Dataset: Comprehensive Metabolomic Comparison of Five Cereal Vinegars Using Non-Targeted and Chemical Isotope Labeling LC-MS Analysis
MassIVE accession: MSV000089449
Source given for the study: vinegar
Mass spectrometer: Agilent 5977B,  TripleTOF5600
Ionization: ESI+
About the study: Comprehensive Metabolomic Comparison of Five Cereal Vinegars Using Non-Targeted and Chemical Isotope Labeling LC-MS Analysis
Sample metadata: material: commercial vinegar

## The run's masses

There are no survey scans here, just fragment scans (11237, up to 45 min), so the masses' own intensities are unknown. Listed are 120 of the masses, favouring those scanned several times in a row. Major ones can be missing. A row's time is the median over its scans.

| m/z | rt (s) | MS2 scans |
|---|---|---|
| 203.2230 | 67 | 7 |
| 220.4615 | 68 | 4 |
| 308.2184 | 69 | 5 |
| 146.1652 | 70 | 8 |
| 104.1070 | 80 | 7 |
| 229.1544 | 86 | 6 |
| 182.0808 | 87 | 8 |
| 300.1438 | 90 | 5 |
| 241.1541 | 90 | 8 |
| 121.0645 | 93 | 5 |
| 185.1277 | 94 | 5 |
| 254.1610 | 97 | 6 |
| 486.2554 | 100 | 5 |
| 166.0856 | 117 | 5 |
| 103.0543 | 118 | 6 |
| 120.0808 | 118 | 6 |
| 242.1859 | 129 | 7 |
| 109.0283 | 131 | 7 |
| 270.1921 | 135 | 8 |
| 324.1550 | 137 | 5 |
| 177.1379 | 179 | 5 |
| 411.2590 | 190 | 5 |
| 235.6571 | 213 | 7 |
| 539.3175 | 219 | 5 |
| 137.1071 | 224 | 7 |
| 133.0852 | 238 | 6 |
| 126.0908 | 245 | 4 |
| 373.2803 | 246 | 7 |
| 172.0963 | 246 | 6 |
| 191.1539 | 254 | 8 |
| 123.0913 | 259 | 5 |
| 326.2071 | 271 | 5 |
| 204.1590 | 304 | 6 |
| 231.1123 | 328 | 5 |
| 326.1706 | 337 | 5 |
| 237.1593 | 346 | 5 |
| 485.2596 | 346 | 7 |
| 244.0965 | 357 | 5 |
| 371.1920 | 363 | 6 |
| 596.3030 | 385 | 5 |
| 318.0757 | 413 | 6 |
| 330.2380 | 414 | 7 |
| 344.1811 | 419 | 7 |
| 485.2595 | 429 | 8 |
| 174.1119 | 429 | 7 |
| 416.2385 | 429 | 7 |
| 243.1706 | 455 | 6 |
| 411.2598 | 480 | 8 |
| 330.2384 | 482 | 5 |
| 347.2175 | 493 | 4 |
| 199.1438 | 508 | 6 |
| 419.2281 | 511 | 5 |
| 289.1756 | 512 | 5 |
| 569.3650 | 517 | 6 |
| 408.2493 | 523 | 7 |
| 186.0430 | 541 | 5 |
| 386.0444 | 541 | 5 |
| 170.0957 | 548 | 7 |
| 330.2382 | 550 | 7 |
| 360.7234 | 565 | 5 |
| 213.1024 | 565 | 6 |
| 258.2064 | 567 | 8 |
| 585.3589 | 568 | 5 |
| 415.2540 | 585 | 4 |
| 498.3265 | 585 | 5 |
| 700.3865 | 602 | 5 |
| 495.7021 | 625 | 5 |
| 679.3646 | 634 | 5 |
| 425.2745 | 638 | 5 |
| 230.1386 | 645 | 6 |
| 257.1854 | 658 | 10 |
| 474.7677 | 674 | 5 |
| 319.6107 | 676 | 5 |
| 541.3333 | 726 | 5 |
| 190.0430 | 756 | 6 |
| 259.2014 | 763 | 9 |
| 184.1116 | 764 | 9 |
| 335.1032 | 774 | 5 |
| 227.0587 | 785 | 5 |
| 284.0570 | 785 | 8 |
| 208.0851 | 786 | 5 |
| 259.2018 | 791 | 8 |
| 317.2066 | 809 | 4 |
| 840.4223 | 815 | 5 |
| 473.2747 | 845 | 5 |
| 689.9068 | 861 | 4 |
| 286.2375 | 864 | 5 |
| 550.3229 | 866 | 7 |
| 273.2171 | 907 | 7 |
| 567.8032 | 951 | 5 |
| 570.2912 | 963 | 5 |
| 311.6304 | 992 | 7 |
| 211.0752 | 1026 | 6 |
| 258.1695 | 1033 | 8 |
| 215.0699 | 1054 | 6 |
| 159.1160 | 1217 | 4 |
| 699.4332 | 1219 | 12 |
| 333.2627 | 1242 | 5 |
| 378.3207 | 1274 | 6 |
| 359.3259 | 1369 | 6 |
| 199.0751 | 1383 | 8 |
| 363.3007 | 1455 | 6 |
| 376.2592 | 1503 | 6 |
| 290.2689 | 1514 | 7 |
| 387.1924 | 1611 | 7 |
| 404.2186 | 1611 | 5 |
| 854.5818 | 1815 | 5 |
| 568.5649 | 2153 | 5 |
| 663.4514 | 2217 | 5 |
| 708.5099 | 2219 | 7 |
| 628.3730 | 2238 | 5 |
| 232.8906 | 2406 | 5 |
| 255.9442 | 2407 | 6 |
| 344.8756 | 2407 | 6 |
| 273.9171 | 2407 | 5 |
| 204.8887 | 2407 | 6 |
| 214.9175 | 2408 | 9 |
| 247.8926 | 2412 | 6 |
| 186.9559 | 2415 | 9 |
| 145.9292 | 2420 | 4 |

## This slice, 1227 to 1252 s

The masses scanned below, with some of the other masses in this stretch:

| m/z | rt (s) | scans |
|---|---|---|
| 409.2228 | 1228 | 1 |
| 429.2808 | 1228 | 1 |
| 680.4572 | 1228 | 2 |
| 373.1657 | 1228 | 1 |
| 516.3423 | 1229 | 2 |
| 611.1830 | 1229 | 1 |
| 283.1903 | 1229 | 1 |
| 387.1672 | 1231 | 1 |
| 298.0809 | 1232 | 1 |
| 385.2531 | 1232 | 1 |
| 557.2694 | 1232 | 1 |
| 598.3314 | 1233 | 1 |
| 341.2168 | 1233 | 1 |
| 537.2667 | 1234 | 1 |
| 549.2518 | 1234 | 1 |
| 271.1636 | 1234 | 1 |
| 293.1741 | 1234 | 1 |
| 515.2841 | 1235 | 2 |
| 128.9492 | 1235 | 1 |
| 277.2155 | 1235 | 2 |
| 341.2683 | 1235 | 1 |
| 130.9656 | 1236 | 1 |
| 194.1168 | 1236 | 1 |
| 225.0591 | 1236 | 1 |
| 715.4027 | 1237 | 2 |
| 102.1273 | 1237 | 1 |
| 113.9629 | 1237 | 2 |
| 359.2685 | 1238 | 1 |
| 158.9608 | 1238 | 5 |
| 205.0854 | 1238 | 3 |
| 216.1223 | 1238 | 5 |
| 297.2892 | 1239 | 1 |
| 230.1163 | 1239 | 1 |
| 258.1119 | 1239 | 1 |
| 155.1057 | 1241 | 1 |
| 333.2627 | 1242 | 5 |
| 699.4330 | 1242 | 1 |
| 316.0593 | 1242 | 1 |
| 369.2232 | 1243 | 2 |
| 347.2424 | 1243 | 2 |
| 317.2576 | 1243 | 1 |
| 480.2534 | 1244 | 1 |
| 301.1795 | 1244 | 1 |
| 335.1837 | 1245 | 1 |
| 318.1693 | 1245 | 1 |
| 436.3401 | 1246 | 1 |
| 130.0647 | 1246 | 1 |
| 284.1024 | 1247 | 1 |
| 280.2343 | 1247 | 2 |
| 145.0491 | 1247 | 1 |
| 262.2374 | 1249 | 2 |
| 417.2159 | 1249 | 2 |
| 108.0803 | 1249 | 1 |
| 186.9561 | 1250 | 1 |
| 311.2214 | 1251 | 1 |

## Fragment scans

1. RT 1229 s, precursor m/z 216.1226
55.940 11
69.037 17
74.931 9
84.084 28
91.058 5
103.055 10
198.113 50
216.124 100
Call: The ion is C10H18NO4+.

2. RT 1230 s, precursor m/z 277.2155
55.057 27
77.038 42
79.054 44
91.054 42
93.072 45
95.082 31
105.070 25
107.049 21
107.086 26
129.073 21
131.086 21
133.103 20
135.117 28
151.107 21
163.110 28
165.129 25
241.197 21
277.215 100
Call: The ion is C18H29O2+.

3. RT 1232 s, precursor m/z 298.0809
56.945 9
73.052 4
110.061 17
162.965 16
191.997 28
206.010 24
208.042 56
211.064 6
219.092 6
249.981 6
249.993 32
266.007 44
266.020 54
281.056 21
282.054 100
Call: Mass differences fit NH3 to 281.056. Fragments with one fitting formula: 110.061 C6H8NO+.

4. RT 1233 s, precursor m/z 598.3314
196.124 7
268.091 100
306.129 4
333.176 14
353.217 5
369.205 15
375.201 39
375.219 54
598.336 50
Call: Formula candidates: C32H49NNaO8+ 0.12.

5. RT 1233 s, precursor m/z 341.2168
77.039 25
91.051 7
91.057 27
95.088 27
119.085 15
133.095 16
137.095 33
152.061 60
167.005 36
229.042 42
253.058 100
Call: Fragments with one fitting formula: 119.085 C9H11+, 77.039 C6H5+.

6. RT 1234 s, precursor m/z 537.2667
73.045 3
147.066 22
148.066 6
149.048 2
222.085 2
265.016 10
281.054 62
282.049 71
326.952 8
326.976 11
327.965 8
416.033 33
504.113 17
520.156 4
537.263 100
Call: Likely siloxane background ion. (p = 0.95)

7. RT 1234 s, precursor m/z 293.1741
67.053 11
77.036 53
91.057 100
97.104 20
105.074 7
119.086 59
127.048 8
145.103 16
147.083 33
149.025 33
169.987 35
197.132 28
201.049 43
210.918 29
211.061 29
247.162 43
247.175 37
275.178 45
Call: Ion formula probably C17H25O4+. Much of the strong signal is not assigned to this ion.

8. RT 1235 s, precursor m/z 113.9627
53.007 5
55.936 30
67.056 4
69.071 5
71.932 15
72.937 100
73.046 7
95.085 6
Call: Likely inorganic or metal-containing ion. (p = 0.80)

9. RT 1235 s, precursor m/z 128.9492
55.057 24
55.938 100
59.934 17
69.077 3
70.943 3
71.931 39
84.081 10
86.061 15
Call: Likely inorganic or metal-containing ion. (p = 0.80)

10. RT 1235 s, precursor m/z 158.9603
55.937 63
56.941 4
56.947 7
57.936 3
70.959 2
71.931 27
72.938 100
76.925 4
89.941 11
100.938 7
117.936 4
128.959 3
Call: Likely inorganic or metal-containing ion. (p = 0.80)

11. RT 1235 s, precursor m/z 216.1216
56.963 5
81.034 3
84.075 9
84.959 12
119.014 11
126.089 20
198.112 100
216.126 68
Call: Mass differences fit H2O to 198.112. Formula candidates: C10H18NO4+ 0.76. The first would be C10H17NO4 as [M+H]+.

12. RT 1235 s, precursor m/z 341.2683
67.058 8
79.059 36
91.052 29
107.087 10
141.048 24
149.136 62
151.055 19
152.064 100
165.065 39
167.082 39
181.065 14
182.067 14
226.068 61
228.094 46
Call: Ion formula probably C20H37O4+. This scan alone may not settle the call.

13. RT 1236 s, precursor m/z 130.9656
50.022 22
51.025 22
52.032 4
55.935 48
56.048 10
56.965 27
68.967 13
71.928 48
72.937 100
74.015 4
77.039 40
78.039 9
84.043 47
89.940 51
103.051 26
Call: Likely inorganic or metal-containing ion. (p = 0.80)

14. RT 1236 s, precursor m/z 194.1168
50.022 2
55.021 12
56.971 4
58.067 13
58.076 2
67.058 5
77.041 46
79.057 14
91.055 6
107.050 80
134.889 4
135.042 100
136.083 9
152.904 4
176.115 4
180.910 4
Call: Ion formula probably C11H16NO2+. The call may need more than this one scan. Much of the strong signal is not assigned to this ion.

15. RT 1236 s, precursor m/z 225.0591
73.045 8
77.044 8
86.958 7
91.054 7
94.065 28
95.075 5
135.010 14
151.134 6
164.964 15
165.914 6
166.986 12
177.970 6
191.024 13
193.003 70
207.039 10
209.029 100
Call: Fragments with one fitting formula: 91.054 C7H7+.

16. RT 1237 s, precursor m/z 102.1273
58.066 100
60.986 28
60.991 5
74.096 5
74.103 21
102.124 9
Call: Likely formula C6H15N ([M+H]+, ion C6H16N+). (p = 0.98). Likely class: Organonitrogen compounds.
Ranked candidates for C6H15N [M+H]+: Triethylamine, CCN(CC)CC, p=30%; 1,3-Dimethylbutylamine, CC(C)CC(C)N, p=13%; hexylamine, CCCCCCN, p=9%; none of these, p=48%
Peak assignments: 58.066 = C3H8N+ (loss of C3H8); 74.096 = C4H12N+ (loss of C2H4)

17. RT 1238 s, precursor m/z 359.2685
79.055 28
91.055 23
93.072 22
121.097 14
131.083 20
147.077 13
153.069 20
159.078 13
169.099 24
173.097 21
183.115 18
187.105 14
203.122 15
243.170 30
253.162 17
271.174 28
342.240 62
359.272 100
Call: Ion formula probably C22H35N2O2+. This ion alone may not settle the call.

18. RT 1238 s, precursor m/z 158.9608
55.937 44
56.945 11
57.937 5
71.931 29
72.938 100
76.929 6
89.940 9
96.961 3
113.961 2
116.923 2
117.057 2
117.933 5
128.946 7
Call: Likely inorganic or metal-containing ion. (p = 0.80)

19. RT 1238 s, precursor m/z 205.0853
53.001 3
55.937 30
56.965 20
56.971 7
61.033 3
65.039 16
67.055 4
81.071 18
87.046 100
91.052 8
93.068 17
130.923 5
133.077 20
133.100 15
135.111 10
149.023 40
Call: Ion formula probably C12H13O3+. This scan alone may not settle the call. Much of the strong signal is not assigned to this ion.

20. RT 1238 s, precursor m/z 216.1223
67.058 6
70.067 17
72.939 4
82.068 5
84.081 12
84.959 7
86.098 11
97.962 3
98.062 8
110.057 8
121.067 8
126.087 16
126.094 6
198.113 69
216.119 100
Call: Mass differences fit H2O to 198.113, C5H8O4 to 84.081. Formula candidates: C10H18NO4+ 0.70. The first would be C10H17NO4 as [M+H]+. Assuming C10H18NO4+: fragment formulas: 198.113 C10H16NO3+, 84.081 C5H10N+.

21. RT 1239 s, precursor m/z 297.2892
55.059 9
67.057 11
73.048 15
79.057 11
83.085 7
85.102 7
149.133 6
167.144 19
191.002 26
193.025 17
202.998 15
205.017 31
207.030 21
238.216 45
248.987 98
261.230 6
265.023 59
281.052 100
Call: Mass differences fit C3H9N to 238.216. Fragments with one fitting formula: 85.102 C6H13+, 83.085 C6H11+.

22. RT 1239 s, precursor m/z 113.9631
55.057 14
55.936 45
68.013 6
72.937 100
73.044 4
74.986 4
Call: Likely inorganic or metal-containing ion. (p = 0.80)

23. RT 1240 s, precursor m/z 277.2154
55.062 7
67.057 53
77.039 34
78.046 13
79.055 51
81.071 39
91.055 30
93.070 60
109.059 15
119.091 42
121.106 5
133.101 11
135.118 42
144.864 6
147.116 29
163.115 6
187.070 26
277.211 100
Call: Fragments with one fitting formula: 135.118 C10H15+, 133.101 C10H13+, 93.070 C7H9+, 91.055 C7H7+, 81.071 C6H9+, 79.055 C6H7+, 77.039 C6H5+.

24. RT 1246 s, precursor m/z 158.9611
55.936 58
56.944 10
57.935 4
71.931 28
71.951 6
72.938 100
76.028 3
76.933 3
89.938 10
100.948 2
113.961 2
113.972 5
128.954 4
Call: Likely inorganic or metal-containing ion. (p = 0.80)

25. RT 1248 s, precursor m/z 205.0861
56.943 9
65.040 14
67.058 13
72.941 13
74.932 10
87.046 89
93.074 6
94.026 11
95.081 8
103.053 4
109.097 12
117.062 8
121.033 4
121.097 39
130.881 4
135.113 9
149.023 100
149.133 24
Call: Ion formula probably C12H13O3+. Much of the strong signal is not assigned to this ion.

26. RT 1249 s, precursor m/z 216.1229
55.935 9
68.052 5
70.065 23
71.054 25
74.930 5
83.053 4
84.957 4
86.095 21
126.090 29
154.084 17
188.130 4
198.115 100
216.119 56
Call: Ion formula probably C10H18NO4+. This scan alone may not settle the call.

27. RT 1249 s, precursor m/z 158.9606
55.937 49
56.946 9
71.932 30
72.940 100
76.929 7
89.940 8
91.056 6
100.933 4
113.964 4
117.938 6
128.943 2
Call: Likely inorganic or metal-containing ion. (p = 0.80)

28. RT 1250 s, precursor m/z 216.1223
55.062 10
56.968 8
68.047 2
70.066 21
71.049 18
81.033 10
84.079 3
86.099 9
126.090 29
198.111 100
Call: Mass differences fit C6H10O4 to 70.066. Fragments with one fitting formula: 70.066 C4H8N+.

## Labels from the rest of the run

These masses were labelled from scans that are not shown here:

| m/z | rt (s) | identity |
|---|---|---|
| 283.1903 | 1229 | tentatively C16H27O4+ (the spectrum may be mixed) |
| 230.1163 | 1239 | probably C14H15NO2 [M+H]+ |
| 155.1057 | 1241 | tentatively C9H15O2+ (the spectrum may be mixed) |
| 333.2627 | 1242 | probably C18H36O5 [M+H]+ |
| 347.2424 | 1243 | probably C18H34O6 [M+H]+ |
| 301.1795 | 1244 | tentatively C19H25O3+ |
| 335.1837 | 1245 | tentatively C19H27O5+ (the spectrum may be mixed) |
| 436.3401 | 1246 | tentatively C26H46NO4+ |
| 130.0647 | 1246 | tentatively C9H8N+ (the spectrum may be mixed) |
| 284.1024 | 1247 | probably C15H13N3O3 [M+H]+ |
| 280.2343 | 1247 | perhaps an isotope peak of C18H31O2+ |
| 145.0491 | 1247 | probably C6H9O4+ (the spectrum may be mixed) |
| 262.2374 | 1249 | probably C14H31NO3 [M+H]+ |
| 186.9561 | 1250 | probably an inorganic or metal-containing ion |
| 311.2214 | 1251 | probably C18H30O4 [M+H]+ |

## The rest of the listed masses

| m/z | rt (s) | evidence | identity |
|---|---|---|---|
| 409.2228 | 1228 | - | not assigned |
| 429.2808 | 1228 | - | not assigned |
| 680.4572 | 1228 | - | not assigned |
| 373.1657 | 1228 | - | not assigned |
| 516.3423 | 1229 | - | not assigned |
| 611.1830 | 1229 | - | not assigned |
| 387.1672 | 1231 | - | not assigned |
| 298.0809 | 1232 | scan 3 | not assigned |
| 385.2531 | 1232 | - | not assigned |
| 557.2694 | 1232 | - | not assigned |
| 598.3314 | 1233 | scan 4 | not assigned |
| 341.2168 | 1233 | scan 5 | not assigned |
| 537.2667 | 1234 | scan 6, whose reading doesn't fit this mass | not assigned |
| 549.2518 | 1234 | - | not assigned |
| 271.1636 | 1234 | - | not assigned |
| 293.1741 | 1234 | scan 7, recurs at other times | tentatively C17H25O4+ (the spectrum may be mixed) (perhaps background, or a peak's tail) |
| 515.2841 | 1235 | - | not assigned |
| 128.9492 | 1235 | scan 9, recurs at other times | probably an inorganic or metal-containing ion (perhaps background, or a peak's tail) |
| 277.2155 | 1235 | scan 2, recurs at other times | probably C18H29O2+ (perhaps background, or a peak's tail) |
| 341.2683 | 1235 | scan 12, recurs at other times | tentatively C20H37O4+ (perhaps background, or a peak's tail) |
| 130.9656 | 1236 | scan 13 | probably an inorganic or metal-containing ion |
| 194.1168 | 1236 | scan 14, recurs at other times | tentatively C11H16NO2+ (the spectrum may be mixed) (perhaps background, or a peak's tail) |
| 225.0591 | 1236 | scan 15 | not assigned |
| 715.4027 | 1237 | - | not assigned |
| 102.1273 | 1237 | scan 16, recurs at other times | probably C6H15N [M+H]+ (perhaps background, or a peak's tail) |
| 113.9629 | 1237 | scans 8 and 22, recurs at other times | probably an inorganic or metal-containing ion (perhaps background, or a peak's tail) |
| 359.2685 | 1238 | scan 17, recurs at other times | tentatively C22H35N2O2+ (perhaps background, or a peak's tail) |
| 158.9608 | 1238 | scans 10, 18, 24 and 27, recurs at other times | probably an inorganic or metal-containing ion (perhaps background, or a peak's tail) |
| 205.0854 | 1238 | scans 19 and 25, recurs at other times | tentatively C12H13O3+ (the spectrum may be mixed) (perhaps background, or a peak's tail) |
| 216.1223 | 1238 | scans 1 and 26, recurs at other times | probably C10H18NO4+ (perhaps background, or a peak's tail) |
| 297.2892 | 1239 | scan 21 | not assigned |
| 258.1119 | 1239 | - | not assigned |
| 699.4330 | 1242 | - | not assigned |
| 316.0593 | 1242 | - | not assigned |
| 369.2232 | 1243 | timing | probably [M+Na]+ of the molecule that gives 347.2424 (C18H34O6) |
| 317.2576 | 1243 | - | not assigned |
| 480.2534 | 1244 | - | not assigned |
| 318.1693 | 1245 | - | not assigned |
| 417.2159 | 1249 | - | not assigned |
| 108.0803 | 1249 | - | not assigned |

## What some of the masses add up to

- At 1243 s, 2 masses probably come from one molecule, C18H34O6: 347.2424 [M+H]+ and 369.2232 [M+Na]+.